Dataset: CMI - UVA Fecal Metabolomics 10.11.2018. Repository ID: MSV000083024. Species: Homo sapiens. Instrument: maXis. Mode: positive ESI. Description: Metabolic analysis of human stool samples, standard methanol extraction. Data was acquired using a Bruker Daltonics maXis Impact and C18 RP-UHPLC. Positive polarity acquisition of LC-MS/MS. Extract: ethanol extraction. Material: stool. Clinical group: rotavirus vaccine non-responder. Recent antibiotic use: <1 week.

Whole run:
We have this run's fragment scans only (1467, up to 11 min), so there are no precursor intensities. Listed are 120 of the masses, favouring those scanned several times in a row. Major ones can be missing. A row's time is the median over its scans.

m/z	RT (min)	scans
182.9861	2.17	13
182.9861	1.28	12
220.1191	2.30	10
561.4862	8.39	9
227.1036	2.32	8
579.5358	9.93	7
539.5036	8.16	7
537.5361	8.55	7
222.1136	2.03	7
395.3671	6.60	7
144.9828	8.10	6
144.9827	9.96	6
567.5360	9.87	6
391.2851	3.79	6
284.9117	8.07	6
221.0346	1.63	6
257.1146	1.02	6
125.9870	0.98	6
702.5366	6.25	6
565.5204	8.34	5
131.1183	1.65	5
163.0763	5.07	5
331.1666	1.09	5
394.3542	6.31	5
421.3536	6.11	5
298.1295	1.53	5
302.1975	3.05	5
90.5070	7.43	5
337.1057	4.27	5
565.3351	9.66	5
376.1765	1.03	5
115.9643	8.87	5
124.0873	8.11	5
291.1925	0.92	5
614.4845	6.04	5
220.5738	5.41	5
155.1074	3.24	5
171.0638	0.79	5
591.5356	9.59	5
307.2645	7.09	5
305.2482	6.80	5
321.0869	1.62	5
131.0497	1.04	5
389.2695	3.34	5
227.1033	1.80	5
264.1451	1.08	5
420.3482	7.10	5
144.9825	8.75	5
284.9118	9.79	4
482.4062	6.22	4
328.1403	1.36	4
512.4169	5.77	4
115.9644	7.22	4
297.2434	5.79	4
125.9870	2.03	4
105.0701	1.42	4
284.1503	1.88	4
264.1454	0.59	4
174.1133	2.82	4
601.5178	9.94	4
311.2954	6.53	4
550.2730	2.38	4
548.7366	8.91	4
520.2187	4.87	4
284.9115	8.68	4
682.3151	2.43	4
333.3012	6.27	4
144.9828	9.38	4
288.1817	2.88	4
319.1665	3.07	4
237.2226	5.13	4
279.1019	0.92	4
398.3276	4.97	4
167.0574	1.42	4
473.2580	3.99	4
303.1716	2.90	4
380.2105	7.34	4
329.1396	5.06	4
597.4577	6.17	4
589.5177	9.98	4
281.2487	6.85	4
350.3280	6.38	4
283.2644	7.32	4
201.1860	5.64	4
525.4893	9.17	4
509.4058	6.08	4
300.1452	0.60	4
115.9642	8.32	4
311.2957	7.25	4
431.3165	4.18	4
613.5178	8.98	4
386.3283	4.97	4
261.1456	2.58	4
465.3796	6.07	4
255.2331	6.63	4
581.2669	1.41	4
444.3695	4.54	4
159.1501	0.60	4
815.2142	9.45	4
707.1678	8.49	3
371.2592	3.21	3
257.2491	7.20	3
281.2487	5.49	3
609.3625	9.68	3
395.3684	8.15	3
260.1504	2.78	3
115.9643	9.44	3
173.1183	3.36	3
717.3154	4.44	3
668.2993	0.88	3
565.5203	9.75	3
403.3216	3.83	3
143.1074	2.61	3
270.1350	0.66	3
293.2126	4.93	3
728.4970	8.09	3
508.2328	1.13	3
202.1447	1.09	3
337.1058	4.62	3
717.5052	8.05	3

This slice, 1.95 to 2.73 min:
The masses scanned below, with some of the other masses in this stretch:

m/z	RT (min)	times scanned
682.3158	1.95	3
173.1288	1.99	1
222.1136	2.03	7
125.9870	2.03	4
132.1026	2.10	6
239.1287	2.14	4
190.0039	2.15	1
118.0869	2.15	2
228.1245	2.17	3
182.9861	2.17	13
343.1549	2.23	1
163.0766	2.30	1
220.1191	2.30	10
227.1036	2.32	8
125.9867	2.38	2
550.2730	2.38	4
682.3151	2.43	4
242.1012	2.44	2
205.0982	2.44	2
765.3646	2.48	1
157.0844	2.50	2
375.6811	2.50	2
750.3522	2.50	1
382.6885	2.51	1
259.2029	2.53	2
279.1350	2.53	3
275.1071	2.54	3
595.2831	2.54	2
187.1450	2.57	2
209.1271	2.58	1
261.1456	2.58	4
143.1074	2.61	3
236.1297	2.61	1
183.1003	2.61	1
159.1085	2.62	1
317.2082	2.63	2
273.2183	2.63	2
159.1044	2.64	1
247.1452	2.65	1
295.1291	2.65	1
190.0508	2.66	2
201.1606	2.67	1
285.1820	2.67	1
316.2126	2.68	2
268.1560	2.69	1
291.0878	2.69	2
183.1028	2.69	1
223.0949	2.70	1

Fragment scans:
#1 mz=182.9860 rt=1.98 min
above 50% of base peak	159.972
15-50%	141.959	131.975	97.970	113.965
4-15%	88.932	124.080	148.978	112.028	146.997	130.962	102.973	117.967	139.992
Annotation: Reads as inorganic or metal-containing ion. Estimated probability 0.65.

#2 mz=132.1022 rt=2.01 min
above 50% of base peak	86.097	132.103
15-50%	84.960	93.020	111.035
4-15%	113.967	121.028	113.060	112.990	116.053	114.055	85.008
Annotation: The ion is C6H14NO2+. A better scan would help confirm this.

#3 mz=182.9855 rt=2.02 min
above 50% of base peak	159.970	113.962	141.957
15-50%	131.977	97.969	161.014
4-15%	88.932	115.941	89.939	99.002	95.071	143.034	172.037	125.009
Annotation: Reads as inorganic or metal-containing ion. Estimated probability 0.65.

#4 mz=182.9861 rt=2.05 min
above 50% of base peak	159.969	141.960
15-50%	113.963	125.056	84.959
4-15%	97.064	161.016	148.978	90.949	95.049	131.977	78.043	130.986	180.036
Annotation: Reads as inorganic or metal-containing ion. Estimated probability 0.65.

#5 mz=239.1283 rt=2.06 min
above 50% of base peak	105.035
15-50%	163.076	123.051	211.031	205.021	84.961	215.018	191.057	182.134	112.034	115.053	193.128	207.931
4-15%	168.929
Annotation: The ion is C13H19O4+. A better scan would help confirm this. Some main peaks are unassigned, so the spectrum may be mixed.

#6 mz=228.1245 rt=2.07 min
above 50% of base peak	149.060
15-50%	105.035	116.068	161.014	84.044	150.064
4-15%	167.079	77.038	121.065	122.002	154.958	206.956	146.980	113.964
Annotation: Best ion formula, uncertain: C11H18NO4+. Estimated probability 0.78.
Peaks:
  149.060: C9H9O2+
  121.065: C8H9O+
  105.035: C7H5O+
  84.044: C4H6NO+
  77.038: C6H5+

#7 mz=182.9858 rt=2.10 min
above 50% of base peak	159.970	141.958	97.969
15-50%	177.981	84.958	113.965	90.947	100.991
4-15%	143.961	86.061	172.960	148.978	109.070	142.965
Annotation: Reads as inorganic or metal-containing ion. Estimated probability 0.65.

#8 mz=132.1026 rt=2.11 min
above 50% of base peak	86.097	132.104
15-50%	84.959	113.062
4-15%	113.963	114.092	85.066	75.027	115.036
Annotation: Losses from the precursor: H2O to 114.092, CH2O2 to 86.097. Low-mass fragments fit 114.092 C6H12NO+, 86.097 C5H12N+, 85.066 C5H9O+. Commonly read as 86.097 (leucine or isoleucine immonium), though other structures fit. No confident formula. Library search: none.

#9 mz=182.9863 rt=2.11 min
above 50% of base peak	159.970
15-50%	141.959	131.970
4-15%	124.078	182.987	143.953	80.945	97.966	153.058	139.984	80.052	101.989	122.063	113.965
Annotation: Reads as inorganic or metal-containing ion. Estimated probability 0.65.

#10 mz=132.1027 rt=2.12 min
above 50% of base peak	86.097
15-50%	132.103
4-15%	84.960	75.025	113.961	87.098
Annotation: Tentatively Leucine, CC(C)CC(N)C(=O)O or a related isomer (C6H13NO2, [M+H]+). Estimated probability 0.61. Likely class: Carboxylic acids and derivatives.
Peaks:
  132.103: C6H14NO2+ (precursor)
  86.097: C5H12N+ (loss of CH2O2)

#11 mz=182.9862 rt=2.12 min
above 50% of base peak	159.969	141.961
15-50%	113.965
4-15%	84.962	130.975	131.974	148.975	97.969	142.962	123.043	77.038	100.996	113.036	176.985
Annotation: Reads as inorganic or metal-containing ion. A better scan would help confirm this. Estimated probability 0.78.

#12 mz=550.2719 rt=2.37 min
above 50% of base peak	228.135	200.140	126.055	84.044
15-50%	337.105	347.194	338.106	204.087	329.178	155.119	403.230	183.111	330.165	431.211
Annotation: Likely formula C22H39N5O11 ([M+H]+, ion C22H40N5O11+). A better scan would help confirm this. Estimated probability 0.92.
Peaks:
  403.230: C15H35N2O10+
  347.194: C14H27N4O6+
  228.135: C10H18N3O3+
  204.087: C8H14NO5+
  200.140: C9H18N3O2+
  155.119: C8H15N2O+
  126.055: C6H8NO2+
  84.044: C4H6NO+
Chance of each structure for C22H39N5O11 [M+H]+:
  6% CC(=O)NC1C(OC(C)C(NC(=O)C(CC(C)C)NC(=O)C(N)CC(N)=O)C(=O)O)OC(CO)C(O)C1O (in silico)
  6% CC(=O)NC1C(NC(=O)CC(N)C(=O)NC(CC(C)C)C(=O)NC(C(=O)O)C(C)O)OC(CO)C(O)C1O (in silico)
  3% CCC(C)C(NC(=O)C(N)CC(N)=O)C(=O)NC(C(=O)O)C(C)OC1OC(CO)C(O)C(O)C1NC(C)=O (in silico)
  85% something else

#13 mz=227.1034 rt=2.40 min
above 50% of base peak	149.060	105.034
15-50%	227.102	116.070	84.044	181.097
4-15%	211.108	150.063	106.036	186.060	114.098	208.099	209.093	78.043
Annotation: The ion is C10H15N2O4+. Estimated probability 0.97.
Peaks:
  227.102: C10H15N2O4+ (precursor)
  209.093: C10H13N2O3+ (loss of H2O)
  181.097: C9H13N2O2+ (loss of CH2O2)
  149.060: C9H9O2+ (loss of CH6N2O2)
  105.034: C7H5O+
  84.044: C4H6NO+
Chance of each structure for C10H14N2O4 [M+H]+:
  11% Carbidopa, CC(Cc1ccc(O)c(O)c1)(NN)C(=O)O
  89% something else

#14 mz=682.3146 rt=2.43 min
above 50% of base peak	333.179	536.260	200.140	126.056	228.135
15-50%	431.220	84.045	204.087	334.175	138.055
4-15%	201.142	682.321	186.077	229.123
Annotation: Likely formula C27H47N5O15 ([M+H]+, ion C27H48N5O15+). Estimated probability 0.89.
Peaks:
  682.321: C27H48N5O15+ (precursor)
  536.260: C21H38N5O11+
  333.179: C13H25N4O6+
  229.123: C15H17O2+
  228.135: C10H18N3O3+
  204.087: C8H14NO5+
  200.140: C9H18N3O2+
  138.055: C7H8NO2+
  126.056: C6H8NO2+
  84.045: C4H6NO+

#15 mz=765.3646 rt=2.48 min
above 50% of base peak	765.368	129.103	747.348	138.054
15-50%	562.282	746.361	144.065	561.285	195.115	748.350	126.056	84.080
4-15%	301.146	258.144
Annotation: Losses from the precursor: C8H13NO5 to 562.282. Low-mass fragments fit 129.103 C6H13N2O+, 126.056 C6H8NO2+, 84.080 C5H10N+. Commonly read as 84.080 (lysine or pipecolate immonium), though other structures fit. No confident formula. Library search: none.

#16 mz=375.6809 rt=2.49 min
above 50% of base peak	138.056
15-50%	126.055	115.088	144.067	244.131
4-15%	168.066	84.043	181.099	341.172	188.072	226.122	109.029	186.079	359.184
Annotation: Low-mass fragments fit 144.067 C6H10NO3+, 138.056 C7H8NO2+, 115.088 C5H11N2O+. No confident formula. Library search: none.

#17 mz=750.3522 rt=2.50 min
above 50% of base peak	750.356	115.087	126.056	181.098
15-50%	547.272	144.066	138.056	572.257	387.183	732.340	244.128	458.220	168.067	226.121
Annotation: Losses from the precursor: H2O to 732.340, C8H13NO5 to 547.272. Low-mass fragments fit 144.066 C6H10NO3+, 126.056 C6H8NO2+, 115.087 C5H11N2O+. Ranked ion formulas (unconfirmed): C40H50F2N5O5S+, score 0.50; C40H47F3N5O6+, score 0.50. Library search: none. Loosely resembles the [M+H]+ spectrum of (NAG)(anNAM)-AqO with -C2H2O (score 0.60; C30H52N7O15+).

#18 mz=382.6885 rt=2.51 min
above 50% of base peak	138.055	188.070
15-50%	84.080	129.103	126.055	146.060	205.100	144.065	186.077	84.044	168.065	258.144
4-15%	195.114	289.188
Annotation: Low-mass fragments fit 144.065 C6H10NO3+, 129.103 C6H13N2O+, 84.044 C4H6NO+. Commonly read as 84.044 (glutamate or glutamine fragment), though other structures fit. No confident formula. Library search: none.

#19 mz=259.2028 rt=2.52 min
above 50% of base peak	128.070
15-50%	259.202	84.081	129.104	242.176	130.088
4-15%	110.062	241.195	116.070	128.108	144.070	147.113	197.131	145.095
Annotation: Likely formula C13H26N2O3 ([M+H]+, ion C13H27N2O3+). Estimated probability 0.90.
Peaks:
  259.202: C13H27N2O3+ (precursor)
  242.176: C13H24NO3+ (loss of NH3)
  147.113: C6H15N2O2+
  128.108: C7H14NO+
  128.070: C6H10NO2+
  84.081: C5H10N+

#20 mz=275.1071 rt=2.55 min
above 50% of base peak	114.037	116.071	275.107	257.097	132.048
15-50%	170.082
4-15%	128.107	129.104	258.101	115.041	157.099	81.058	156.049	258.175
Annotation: Likely formula C11H18N2O4S ([M+H]+, ion C11H19N2O4S+). Estimated probability 0.94.
Peaks:
  275.107: C11H19N2O4S+ (precursor)
  257.097: C11H17N2O3S+ (loss of H2O)
  170.082: C8H12NO3+
  156.049: C7H10NOS+
  132.048: C5H10NOS+
  128.107: C7H14NO+
  116.071: C5H10NO2+
  114.037: C5H8NS+

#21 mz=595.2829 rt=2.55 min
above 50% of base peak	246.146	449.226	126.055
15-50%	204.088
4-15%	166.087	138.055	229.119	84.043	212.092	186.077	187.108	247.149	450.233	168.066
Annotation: Likely formula C24H42N4O13 ([M+H]+, ion C24H43N4O13+). Estimated probability 0.85.
Peaks:
  450.233: C15H36N3O12+
  449.226: C18H33N4O9+
  246.146: C10H20N3O4+
  229.119: C10H17N2O4+
  212.092: C10H14NO4+
  204.088: C8H14NO5+
  187.108: C8H15N2O3+
  186.077: C8H12NO4+
  168.066: C8H10NO3+
  166.087: C9H12NO2+
  138.055: C7H8NO2+
  126.055: C6H8NO2+

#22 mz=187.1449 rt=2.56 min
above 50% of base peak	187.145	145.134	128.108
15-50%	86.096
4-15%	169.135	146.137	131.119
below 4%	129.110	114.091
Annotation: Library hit: N-(5-acetamidopentyl)acetamide; C9H18N2O2; [M+H]+; CC(=O)NCCCCCNC(C)=O.
Peaks:
  187.145: C9H19N2O2+ (precursor)
  169.135: C9H17N2O+ (loss of H2O)
  145.134: C7H17N2O+ (loss of C2H2O)
  131.119: C6H15N2O+ (loss of C3H4O)
  128.108: C7H14NO+ (loss of C2H5NO)
  114.091: C6H12NO+ (loss of C3H7NO)
  86.096: C5H12N+

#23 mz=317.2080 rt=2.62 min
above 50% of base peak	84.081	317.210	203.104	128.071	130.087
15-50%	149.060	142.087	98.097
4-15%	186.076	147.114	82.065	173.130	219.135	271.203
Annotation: Likely formula C15H28N2O5 ([M+H]+, ion C15H29N2O5+). Estimated probability 0.84.
Peaks:
  317.210: C15H29N2O5+ (precursor)
  271.203: C14H27N2O3+ (loss of CH2O2)
  219.135: C9H19N2O4+ (loss of C6H10O)
  203.104: C8H15N2O4+
  186.076: C8H12NO4+
  173.130: C8H17N2O2+
  149.060: C9H9O2+
  147.114: C6H15N2O2+
  142.087: C7H12NO2+
  130.087: C6H12NO2+
  128.071: C6H10NO2+
  98.097: C6H12N+
  84.081: C5H10N+
  82.065: C5H8N+

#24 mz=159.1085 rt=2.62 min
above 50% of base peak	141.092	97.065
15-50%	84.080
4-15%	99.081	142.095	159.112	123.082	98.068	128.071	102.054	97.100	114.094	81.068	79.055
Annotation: Low-mass fragments fit 84.080 C5H10N+. Commonly read as 84.080 (lysine or pipecolate immonium), though other structures fit. No confident formula. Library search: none.

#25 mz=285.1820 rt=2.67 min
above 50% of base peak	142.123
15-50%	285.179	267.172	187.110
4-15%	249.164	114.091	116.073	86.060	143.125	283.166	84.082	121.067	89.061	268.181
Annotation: Likely formula C14H24N2O4 ([M+H]+, ion C14H25N2O4+). Estimated probability 0.70.
Peaks:
  267.172: C14H23N2O3+ (loss of H2O)
  142.123: C8H16NO+
  114.091: C6H12NO+
  86.060: C4H8NO+
  84.082: C5H10N+

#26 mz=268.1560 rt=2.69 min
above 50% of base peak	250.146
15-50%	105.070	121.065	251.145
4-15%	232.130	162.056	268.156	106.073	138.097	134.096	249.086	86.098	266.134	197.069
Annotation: Likely formula C14H21NO4 ([M+H]+, ion C14H22NO4+). Estimated probability 0.77.
Peaks:
  268.156: C14H22NO4+ (precursor)
  250.146: C14H20NO3+ (loss of H2O)
  134.096: C9H12N+
  121.065: C8H9O+
  105.070: C8H9+

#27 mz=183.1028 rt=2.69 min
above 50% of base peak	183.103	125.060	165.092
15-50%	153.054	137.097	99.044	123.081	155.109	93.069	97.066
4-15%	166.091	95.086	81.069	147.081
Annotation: Likely formula C10H14O3 ([M+H]+, ion C10H15O3+). Estimated probability 0.85.
Peaks:
  183.103: C10H15O3+ (precursor)
  165.092: C10H13O2+ (loss of H2O)
  147.081: C10H11O+ (loss of 2 H2O)
  137.097: C9H13O+ (loss of CH2O2)
  125.060: C7H9O2+ (loss of C3H6O)
  123.081: C8H11O+ (loss of C2H4O2)
  99.044: C5H7O2+ (loss of C5H8O)
  97.066: C6H9O+ (loss of C4H6O2)
  95.086: C7H11+ (loss of C3H4O3)
  93.069: C7H9+ (loss of C3H6O3)
  81.069: C6H9+

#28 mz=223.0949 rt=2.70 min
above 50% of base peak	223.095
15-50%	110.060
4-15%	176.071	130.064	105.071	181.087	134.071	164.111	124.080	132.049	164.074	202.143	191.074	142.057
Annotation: Best ion formula, uncertain: C10H16NaO4+. A better scan would help confirm this.

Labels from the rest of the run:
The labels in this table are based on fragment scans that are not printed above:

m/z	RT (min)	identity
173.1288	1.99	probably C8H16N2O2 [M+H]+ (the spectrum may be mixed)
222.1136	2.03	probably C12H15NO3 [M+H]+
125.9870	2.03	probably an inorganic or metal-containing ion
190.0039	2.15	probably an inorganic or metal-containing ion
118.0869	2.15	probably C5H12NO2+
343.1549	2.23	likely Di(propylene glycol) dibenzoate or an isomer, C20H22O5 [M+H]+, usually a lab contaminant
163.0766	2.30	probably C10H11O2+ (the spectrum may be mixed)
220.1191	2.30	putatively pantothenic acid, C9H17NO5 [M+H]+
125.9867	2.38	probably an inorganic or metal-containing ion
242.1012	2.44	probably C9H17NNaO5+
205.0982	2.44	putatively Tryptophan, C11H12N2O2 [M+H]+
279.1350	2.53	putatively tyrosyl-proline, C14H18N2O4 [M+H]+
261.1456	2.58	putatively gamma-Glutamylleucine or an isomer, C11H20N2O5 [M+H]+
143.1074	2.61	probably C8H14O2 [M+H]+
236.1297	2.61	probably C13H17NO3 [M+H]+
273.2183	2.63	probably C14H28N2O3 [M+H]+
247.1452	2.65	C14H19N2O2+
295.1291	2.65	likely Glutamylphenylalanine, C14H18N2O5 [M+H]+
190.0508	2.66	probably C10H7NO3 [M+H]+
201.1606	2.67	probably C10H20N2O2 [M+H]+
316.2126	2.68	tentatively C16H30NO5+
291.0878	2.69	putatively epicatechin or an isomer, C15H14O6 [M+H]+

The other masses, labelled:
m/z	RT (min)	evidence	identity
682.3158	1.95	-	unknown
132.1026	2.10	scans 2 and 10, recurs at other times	tentatively Leucine or an isomer, C6H13NO2 [M+H]+ (perhaps background, or a peak's tail)
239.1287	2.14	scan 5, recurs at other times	probably C13H19O4+ (the spectrum may be mixed) (perhaps background, or a peak's tail)
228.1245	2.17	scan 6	tentatively C11H18NO4+
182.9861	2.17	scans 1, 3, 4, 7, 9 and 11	probably an inorganic or metal-containing ion
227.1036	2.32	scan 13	C10H15N2O4+
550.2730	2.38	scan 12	probably C22H39N5O11 [M+H]+
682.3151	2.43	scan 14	probably C27H47N5O15 [M+H]+
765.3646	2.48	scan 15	unknown
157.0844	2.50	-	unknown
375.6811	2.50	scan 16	unknown
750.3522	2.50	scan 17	unknown
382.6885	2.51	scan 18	unknown
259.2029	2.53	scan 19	probably C13H26N2O3 [M+H]+
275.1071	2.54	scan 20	probably C11H18N2O4S [M+H]+
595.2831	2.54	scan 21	probably C24H42N4O13 [M+H]+
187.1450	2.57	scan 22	putatively N-(5-acetamidopentyl)acetamide, C9H18N2O2 [M+H]+
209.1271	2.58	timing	probably [M+Na]+ of the molecule that gives 187.1450 (putatively N-(5-acetamidopentyl)acetamide)
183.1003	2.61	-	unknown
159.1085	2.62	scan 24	unknown
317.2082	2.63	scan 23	probably C15H28N2O5 [M+H]+
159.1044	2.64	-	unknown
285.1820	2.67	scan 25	probably C14H24N2O4 [M+H]+
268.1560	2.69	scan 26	probably C14H21NO4 [M+H]+
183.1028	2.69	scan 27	probably C10H14O3 [M+H]+
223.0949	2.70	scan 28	tentatively C10H16NaO4+

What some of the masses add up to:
- At 2.57 min, 2 masses probably come from one molecule, putatively N-(5-acetamidopentyl)acetamide (C9H18N2O2): 187.1450 [M+H]+ and 209.1271 [M+Na]+.